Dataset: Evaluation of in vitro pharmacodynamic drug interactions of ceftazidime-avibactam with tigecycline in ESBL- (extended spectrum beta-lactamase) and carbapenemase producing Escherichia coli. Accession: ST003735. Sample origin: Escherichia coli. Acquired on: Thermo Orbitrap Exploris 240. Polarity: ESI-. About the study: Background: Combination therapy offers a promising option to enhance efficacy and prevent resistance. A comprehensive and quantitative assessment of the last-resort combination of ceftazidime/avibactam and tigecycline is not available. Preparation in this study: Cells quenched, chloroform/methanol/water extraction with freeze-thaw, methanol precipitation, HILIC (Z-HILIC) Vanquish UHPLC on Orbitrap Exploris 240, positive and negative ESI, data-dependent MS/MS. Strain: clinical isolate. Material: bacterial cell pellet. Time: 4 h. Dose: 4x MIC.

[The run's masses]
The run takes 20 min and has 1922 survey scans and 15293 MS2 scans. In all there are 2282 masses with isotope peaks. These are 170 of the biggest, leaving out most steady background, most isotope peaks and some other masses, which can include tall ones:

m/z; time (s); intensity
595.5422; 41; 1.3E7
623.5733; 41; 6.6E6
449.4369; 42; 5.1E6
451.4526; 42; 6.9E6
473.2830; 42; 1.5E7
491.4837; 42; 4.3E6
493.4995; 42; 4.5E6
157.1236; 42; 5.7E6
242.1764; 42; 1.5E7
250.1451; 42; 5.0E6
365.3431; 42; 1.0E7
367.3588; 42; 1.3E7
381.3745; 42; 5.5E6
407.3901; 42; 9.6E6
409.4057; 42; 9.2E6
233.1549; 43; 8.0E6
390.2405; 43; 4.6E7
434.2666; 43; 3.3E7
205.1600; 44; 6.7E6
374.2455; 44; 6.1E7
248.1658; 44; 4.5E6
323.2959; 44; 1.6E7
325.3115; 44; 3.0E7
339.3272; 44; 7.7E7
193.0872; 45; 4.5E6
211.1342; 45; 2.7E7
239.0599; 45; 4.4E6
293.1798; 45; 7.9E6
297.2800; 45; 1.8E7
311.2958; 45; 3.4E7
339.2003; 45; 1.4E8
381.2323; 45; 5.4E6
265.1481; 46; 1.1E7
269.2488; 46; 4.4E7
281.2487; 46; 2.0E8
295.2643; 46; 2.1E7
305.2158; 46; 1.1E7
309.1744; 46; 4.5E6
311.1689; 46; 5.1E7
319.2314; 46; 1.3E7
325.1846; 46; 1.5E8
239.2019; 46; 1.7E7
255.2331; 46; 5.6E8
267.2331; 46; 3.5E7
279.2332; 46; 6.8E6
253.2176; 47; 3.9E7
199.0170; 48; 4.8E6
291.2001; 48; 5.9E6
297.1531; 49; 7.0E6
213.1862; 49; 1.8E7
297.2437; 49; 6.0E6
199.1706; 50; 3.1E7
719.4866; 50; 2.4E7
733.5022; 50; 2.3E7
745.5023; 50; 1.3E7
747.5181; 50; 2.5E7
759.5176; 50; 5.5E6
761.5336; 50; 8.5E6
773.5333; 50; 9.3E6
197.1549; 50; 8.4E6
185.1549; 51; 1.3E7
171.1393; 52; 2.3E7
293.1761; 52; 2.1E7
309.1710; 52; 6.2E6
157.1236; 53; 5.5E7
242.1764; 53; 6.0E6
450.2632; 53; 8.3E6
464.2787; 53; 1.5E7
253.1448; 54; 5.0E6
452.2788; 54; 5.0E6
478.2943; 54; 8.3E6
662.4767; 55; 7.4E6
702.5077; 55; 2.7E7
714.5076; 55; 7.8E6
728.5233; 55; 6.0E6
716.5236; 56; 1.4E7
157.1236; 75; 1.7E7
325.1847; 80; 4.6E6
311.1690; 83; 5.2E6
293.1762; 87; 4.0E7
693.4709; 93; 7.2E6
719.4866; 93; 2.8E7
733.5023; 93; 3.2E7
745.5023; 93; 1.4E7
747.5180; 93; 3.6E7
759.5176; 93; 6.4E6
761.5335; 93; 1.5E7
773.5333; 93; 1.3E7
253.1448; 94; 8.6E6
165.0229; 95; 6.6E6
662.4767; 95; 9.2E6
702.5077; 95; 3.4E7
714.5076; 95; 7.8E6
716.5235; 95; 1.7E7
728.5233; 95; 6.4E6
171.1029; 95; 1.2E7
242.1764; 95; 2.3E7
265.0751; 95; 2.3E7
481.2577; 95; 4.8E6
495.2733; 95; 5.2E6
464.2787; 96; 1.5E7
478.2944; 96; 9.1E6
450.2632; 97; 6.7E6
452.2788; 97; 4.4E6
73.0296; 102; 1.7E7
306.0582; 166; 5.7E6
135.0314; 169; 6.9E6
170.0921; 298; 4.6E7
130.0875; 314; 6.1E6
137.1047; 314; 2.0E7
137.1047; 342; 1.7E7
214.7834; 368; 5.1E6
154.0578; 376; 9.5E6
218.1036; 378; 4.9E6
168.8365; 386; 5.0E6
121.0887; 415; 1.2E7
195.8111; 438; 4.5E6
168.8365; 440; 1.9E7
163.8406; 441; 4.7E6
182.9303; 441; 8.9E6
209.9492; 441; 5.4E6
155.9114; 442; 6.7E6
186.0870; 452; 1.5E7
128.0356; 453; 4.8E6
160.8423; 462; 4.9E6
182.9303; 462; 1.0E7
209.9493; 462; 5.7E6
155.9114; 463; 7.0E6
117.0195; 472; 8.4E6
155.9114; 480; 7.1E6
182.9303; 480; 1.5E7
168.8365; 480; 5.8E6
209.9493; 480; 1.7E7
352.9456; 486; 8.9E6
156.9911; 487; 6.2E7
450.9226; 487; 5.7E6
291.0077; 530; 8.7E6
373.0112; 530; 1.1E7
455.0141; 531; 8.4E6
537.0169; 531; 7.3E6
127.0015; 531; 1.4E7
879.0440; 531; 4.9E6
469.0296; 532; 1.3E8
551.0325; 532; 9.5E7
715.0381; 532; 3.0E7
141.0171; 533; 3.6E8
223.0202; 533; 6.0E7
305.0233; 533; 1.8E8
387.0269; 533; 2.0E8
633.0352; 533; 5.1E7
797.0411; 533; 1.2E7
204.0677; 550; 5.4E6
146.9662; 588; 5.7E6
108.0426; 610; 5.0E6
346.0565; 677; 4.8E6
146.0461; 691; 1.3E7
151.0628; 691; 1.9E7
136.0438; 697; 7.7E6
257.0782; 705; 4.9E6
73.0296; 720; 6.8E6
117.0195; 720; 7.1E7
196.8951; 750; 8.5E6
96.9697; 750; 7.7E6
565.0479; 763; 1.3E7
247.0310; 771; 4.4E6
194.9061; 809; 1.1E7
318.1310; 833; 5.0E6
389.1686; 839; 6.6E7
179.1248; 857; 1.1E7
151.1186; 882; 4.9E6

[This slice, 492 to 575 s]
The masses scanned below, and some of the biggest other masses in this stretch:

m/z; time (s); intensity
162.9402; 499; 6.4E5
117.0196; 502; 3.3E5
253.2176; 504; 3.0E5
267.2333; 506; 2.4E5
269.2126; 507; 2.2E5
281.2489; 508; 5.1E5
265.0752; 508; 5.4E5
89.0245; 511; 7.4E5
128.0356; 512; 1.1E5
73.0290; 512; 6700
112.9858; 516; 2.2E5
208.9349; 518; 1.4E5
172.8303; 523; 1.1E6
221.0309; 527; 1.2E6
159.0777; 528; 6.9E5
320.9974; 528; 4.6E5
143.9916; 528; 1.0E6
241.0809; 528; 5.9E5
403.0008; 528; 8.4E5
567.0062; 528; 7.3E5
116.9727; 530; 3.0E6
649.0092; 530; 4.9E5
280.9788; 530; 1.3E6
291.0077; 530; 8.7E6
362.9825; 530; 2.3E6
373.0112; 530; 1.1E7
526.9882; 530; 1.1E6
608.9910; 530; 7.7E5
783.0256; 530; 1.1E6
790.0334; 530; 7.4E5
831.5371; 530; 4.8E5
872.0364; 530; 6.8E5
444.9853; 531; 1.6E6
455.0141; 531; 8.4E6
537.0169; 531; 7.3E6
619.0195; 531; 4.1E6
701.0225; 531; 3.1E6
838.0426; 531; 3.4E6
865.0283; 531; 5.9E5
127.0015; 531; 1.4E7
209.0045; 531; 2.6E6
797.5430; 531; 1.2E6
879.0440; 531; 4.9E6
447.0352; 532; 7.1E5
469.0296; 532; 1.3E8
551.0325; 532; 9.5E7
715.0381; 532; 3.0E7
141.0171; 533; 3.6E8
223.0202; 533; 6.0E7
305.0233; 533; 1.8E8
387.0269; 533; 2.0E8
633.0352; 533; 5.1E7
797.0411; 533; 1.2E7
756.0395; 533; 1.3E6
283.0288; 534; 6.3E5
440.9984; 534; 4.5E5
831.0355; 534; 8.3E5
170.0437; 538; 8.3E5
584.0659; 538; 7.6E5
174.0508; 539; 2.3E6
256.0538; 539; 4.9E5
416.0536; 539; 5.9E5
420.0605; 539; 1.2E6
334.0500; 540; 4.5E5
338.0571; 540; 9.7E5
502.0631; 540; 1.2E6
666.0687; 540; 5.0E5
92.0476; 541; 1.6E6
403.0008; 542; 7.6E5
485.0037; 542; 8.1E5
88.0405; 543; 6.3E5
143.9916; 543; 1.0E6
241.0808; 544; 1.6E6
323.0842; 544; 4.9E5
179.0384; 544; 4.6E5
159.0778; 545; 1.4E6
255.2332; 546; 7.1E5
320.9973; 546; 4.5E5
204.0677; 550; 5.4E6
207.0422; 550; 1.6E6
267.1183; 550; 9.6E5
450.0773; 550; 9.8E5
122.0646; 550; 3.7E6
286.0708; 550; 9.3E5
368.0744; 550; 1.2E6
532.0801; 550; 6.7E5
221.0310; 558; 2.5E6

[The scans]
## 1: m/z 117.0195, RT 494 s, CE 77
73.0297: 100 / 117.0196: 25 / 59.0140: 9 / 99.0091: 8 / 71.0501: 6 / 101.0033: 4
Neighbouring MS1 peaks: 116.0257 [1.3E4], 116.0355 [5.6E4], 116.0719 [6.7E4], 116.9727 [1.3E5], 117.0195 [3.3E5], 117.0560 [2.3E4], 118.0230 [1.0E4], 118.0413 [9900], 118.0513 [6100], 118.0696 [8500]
Likely Succinic acid, O=C(O)CCC(=O)O (C4H6O4, [M-H]-). Confidence 0.78.
Possible structures for C4H6O4 [M-H]- (probability): 0.78 Succinic acid, O=C(O)CCC(=O)O; 0.22 not listed
Peak assignments: 117.0196 = C4H5O4- (precursor); 99.0091 = C4H3O3- (loss of H2O); 73.0297 = C3H5O2- (loss of CO2); 59.0140 = C2H3O2- acetate or sugar cross-ring ion

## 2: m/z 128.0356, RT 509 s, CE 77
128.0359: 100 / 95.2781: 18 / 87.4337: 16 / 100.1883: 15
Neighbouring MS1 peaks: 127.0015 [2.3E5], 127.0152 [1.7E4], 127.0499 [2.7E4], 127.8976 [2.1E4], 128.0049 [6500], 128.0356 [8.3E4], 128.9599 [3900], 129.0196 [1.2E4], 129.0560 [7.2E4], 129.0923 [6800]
Best ion formula, uncertain: C5H6NO3-. A better scan would help confirm this.

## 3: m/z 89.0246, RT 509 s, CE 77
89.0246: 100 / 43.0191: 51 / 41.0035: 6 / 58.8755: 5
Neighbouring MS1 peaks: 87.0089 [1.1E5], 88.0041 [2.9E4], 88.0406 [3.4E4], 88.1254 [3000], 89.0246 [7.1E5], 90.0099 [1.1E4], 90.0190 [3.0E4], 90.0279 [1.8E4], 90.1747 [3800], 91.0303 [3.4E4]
Ion formula C3H5O3-; adduct and structure open. Confidence 1.00.
Peak assignments: 89.0246 = C3H5O3- (precursor); 43.0191 = C2H3O- (loss of CH2O2); 41.0035 = C2HO- (loss of CH4O2)

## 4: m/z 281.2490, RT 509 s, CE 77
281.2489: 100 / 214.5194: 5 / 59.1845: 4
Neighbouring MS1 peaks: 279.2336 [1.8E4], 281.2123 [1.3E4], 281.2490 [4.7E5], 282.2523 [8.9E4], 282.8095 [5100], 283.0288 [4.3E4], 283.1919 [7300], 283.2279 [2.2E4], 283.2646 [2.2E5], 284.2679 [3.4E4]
Ion formula C18H33O2-; adduct and structure open. A better scan would help confirm this.

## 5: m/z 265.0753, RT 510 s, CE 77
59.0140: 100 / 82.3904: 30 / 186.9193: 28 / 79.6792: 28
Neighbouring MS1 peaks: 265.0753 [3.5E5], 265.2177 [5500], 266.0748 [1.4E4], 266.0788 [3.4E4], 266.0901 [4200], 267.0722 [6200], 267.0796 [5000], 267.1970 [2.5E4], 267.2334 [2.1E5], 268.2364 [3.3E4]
Best ion formula, uncertain: C10H17O6S-. A better scan would help confirm this. Confidence 0.83.
Peak assignments: 59.0140 = C2H3O2-

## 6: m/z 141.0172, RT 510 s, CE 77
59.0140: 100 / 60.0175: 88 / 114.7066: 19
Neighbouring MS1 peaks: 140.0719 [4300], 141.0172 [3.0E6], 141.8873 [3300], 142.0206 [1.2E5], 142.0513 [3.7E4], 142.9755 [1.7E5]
Best ion formula, uncertain: C4H6NaO4-. Another ion of the same compound would help confirm this. Some main peaks are unassigned, so the spectrum may be mixed.

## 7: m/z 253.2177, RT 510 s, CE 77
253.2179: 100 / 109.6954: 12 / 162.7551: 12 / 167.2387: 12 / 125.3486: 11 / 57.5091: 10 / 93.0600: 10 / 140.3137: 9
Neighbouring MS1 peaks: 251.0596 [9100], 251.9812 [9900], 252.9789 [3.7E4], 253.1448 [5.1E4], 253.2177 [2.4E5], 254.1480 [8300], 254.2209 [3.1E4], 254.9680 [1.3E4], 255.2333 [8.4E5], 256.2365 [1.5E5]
Ion formula C16H29O2-; adduct and structure open. A better scan would help confirm this.

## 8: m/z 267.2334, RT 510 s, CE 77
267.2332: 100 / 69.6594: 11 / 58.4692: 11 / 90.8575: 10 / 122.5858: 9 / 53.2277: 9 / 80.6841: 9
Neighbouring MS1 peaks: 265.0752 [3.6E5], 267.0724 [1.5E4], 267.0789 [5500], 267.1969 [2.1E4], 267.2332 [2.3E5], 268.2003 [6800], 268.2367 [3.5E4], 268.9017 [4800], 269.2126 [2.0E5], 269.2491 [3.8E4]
Best ion formula, uncertain: C17H31O2-. A better scan would help confirm this.

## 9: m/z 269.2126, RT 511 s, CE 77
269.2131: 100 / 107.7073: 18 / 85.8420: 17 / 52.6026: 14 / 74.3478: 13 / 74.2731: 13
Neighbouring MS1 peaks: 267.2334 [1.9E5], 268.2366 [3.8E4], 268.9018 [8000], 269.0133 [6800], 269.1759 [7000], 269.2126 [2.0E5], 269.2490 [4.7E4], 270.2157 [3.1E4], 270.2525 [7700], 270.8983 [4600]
Best ion formula, uncertain: C16H29O3-. A better scan would help confirm this.

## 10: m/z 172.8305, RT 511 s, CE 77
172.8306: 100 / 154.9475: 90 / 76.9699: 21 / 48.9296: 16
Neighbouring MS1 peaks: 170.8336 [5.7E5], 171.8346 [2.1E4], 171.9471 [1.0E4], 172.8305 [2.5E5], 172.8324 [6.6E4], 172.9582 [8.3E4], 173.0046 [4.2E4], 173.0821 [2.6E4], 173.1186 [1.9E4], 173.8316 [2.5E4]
Likely inorganic or metal-containing ion. Confidence 0.80.

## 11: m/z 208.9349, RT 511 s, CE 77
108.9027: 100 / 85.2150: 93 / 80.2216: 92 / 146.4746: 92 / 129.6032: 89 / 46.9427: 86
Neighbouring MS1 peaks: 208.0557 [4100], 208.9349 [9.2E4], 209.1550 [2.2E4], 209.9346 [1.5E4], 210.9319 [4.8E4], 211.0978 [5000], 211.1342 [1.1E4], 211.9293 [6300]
Best ion formula, uncertain: C2H6ClO5S2-. Another ion of the same compound would help confirm this. Some main peaks are unassigned, so the spectrum may be mixed.

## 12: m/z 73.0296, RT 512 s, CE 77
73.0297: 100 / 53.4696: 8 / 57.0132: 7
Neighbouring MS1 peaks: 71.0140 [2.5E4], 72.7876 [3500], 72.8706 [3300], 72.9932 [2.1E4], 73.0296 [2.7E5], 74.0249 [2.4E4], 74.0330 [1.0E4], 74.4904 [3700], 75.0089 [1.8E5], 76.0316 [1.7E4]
Ion formula C3H5O2-; adduct and structure open. A better scan would help confirm this.

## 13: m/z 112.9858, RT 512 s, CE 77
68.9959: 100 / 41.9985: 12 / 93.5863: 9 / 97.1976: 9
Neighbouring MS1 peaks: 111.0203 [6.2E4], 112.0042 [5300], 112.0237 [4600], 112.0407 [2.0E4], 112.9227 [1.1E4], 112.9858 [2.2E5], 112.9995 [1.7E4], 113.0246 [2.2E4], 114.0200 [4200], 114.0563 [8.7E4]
[M-H]- of C2HF3O2; best candidate, uncertain: Trifluoroacetic acid, O=C(O)C(F)(F)F. Confidence 0.52. Class: Carboxylic acids and derivatives.
Possible structures for C2HF3O2 [M-H]- (probability): 0.52 Trifluoroacetic acid, O=C(O)C(F)(F)F; 0.48 not listed
Peak assignments: 68.9959 = CF3- (loss of CO2)

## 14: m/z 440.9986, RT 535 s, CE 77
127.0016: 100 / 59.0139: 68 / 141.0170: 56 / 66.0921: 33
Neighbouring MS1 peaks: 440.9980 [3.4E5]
Reads as salt cluster ion (C10H12O10F3Na4-). A better scan would help confirm this. Confidence 0.84.

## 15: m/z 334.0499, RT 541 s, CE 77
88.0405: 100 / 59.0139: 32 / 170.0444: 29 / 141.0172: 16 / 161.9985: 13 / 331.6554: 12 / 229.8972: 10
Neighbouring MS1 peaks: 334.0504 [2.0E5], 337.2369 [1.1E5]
No confident match or formula.

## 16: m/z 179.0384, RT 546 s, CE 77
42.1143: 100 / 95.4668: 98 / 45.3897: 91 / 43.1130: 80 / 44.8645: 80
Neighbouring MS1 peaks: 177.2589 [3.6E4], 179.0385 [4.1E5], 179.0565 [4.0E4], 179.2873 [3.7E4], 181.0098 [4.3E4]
Ion formula C6H11O4S-; adduct and structure open. A better scan would help confirm this. Some main peaks are unassigned, so the spectrum may be mixed.

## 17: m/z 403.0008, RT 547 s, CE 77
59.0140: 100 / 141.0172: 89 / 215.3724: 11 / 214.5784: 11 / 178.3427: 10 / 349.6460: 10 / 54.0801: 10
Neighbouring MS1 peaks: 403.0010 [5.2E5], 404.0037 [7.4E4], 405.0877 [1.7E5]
Reads as salt cluster ion (C8H15O12PNa3-). Confidence 0.96.

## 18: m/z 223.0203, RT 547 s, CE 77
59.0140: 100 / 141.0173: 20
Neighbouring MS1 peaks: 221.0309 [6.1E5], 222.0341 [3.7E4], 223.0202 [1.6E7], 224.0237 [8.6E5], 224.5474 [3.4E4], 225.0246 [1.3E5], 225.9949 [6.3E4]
Reads as salt cluster ion (C6H9O6Na2-). Confidence 0.97.

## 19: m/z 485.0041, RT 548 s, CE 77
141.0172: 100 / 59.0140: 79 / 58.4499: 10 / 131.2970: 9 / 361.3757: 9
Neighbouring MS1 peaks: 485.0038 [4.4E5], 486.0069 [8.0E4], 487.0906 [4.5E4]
Reads as salt cluster ion (C12H18O12Na4K-). A better scan would help confirm this. Confidence 0.80.

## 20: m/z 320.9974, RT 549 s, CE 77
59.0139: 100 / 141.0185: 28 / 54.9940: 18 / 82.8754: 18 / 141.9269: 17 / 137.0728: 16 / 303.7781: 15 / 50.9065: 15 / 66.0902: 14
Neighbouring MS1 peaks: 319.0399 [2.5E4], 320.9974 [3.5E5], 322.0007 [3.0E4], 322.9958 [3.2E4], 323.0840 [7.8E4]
Reads as salt cluster ion (C8H12O8Na2K-). A better scan would help confirm this. Confidence 0.95.

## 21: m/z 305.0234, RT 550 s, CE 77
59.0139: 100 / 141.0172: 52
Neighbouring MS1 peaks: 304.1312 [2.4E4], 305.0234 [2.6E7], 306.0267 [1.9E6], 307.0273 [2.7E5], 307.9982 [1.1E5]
Reads as salt cluster ion (C8H12O8Na3-). Confidence 0.97.

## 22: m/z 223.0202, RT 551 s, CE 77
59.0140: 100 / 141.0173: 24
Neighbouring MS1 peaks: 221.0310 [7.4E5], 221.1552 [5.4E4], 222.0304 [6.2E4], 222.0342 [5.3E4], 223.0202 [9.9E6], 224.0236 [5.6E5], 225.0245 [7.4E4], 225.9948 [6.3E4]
Reads as salt cluster ion (C6H9O6Na2-). Confidence 0.97.

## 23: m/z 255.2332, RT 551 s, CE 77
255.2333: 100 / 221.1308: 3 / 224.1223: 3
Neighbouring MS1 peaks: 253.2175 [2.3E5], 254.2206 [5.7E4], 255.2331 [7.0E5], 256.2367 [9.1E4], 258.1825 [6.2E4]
Best ion formula, uncertain: C16H31O2-. A better scan would help confirm this.

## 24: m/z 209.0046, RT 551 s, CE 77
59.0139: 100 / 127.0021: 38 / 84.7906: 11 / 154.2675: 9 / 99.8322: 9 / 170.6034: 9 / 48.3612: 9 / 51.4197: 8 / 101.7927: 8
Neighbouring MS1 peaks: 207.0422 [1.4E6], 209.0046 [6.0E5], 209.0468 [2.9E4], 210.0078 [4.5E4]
Reads as salt cluster ion (C5H7O6Na2-). Confidence 0.97.

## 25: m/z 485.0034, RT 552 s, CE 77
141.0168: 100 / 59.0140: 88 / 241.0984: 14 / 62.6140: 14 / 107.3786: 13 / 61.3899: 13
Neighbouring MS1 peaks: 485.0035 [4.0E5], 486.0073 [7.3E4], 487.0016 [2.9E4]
Reads as salt cluster ion (C12H18O12Na4K-). A better scan would help confirm this. Confidence 0.80.

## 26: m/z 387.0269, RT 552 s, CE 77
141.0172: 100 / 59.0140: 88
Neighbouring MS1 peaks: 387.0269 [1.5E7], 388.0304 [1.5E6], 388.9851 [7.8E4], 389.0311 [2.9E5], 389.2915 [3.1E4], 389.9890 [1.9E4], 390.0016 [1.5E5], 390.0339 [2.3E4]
Reads as salt cluster ion (C10H15O10Na4-). Confidence 0.86.

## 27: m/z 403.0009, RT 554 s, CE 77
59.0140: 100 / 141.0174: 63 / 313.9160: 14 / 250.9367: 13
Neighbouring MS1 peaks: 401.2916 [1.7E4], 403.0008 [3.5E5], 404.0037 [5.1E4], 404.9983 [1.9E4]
Reads as salt cluster ion (C10H15O10Na3K-). Confidence 0.97.

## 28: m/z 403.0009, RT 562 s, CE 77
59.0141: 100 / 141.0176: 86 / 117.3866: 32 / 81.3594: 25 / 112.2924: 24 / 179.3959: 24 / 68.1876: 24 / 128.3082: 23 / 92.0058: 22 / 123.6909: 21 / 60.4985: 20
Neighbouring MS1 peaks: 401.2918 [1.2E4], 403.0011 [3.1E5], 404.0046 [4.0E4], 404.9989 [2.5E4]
Reads as salt cluster ion (C8H15O12PNa3-). Confidence 0.95.

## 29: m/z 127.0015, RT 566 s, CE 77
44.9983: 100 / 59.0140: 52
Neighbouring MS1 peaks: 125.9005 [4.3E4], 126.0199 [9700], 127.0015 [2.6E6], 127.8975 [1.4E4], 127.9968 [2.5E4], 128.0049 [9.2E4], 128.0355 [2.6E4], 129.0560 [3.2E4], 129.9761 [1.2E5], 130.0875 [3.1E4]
Reads as salt cluster ion (C3H4O4Na-). Confidence 0.97.

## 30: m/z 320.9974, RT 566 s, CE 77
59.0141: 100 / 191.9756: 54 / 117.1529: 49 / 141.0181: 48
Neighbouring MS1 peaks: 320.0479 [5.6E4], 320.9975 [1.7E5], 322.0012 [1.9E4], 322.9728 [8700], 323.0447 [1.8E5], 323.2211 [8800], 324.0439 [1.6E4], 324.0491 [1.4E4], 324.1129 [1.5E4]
Reads as salt cluster ion (C8H12O8Na2K-). A better scan would help confirm this. Confidence 0.95.

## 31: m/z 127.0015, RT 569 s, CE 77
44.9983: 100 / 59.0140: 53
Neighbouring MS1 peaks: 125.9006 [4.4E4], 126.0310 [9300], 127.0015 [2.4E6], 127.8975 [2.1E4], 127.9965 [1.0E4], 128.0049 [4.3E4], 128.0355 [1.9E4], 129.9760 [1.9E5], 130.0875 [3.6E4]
Reads as salt cluster ion (C3H4O4Na-). A better scan would help confirm this. Confidence 0.95.

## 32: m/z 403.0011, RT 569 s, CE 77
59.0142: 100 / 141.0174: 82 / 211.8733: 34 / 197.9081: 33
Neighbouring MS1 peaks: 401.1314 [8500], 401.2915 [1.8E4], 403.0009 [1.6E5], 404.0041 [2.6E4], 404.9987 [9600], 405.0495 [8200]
Reads as salt cluster ion (C10H15O10Na3K-). Confidence 0.96.

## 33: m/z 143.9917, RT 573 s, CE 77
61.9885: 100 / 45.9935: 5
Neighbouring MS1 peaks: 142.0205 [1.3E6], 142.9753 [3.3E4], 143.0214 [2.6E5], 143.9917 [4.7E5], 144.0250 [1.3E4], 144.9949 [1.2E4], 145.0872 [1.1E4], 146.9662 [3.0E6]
Reads as salt cluster ion (C2H3NO5Na-). Confidence 0.97.

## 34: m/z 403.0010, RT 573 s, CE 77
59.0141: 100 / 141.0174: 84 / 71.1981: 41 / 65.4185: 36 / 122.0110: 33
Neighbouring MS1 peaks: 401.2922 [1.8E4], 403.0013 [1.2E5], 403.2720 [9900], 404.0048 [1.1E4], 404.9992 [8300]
Reads as salt cluster ion (C10H15O10Na3K-). A better scan would help confirm this. Confidence 0.94.

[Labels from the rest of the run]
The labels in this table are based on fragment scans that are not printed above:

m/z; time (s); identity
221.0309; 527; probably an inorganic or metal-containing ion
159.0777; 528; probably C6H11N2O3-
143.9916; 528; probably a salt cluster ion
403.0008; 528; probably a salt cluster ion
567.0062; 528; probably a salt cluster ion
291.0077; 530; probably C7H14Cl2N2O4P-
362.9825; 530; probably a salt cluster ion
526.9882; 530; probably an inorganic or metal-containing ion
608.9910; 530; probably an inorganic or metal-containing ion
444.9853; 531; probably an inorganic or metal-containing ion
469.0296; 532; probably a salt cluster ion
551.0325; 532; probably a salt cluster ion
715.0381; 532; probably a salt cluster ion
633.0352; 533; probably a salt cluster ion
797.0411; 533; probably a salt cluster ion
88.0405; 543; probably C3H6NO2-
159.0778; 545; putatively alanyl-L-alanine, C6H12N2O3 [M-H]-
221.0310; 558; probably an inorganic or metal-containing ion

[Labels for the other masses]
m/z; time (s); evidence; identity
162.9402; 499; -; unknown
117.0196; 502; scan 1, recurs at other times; likely Succinic acid, C4H6O4 [M-H]- (perhaps background, or a peak's tail)
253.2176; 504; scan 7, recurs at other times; probably C16H29O2- (perhaps background, or a peak's tail)
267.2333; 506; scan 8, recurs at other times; tentatively C17H31O2- (perhaps background, or a peak's tail)
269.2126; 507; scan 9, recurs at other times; tentatively C16H29O3- (perhaps background, or a peak's tail)
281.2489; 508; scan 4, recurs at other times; probably C18H33O2- (perhaps background, or a peak's tail)
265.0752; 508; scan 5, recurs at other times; tentatively C10H17O6S- (perhaps background, or a peak's tail)
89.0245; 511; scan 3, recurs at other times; C3H5O3- (perhaps background, or a peak's tail)
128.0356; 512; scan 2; tentatively C5H6NO3-
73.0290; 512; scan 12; probably C3H5O2-
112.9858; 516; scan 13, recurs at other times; tentatively Trifluoroacetic acid, C2HF3O2 [M-H]-, usually a lab contaminant (perhaps background, or a peak's tail)
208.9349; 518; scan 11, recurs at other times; tentatively C2H6ClO5S2- (the spectrum may be mixed) (perhaps background, or a peak's tail)
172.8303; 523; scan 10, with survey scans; probably an isotope peak of 170.8335
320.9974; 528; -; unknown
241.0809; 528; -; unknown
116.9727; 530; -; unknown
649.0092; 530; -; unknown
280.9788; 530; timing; probably [M+Cl]- of the molecule that gives 291.0077 (C6H13Cl2N2O2P)
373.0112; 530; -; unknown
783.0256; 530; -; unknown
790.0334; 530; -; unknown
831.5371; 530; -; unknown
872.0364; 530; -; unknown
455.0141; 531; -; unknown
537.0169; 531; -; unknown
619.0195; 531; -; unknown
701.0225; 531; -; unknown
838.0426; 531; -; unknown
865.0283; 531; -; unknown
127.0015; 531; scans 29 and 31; probably a salt cluster ion
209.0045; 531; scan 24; probably a salt cluster ion
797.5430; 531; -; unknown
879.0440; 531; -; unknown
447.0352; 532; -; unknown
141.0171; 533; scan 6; tentatively C4H6NaO4- (the spectrum may be mixed)
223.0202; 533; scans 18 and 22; probably a salt cluster ion
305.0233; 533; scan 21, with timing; probably [M+CH3COO]- of the molecule that gives 291.0077 (C6H13Cl2N2O2P)
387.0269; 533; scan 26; probably a salt cluster ion
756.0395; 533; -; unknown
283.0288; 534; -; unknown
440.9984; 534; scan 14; probably a salt cluster ion
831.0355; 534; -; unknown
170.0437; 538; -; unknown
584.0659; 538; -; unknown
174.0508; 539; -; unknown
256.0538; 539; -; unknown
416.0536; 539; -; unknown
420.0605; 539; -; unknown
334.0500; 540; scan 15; unknown
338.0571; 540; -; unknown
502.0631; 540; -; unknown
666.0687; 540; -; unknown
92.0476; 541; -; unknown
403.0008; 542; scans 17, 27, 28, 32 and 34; probably a salt cluster ion
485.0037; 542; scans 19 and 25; probably a salt cluster ion
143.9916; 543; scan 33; probably a salt cluster ion
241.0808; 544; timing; probably [M-H+CH3COONa]- of the molecule that gives 159.0778 (putatively alanyl-L-alanine)
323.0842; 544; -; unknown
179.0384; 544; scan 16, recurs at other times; probably C6H11O4S- (the spectrum may be mixed) (perhaps background, or a peak's tail)
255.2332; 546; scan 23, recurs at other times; tentatively C16H31O2- (perhaps background, or a peak's tail)
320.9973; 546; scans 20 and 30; probably a salt cluster ion
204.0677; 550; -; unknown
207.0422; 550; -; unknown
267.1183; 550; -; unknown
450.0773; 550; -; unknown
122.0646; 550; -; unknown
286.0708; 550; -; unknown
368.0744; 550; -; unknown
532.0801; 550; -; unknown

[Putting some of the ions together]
- At 530 s, 3 masses probably come from one molecule, C6H13Cl2N2O2P: 291.0077 [M+HCOO]-, 305.0233 [M+CH3COO]- and 280.9788 [M+Cl]-.
- At 545 s, 2 masses probably come from one molecule, putatively alanyl-L-alanine (C6H12N2O3): 159.0778 [M-H]- and 241.0808 [M-H+CH3COONa]-.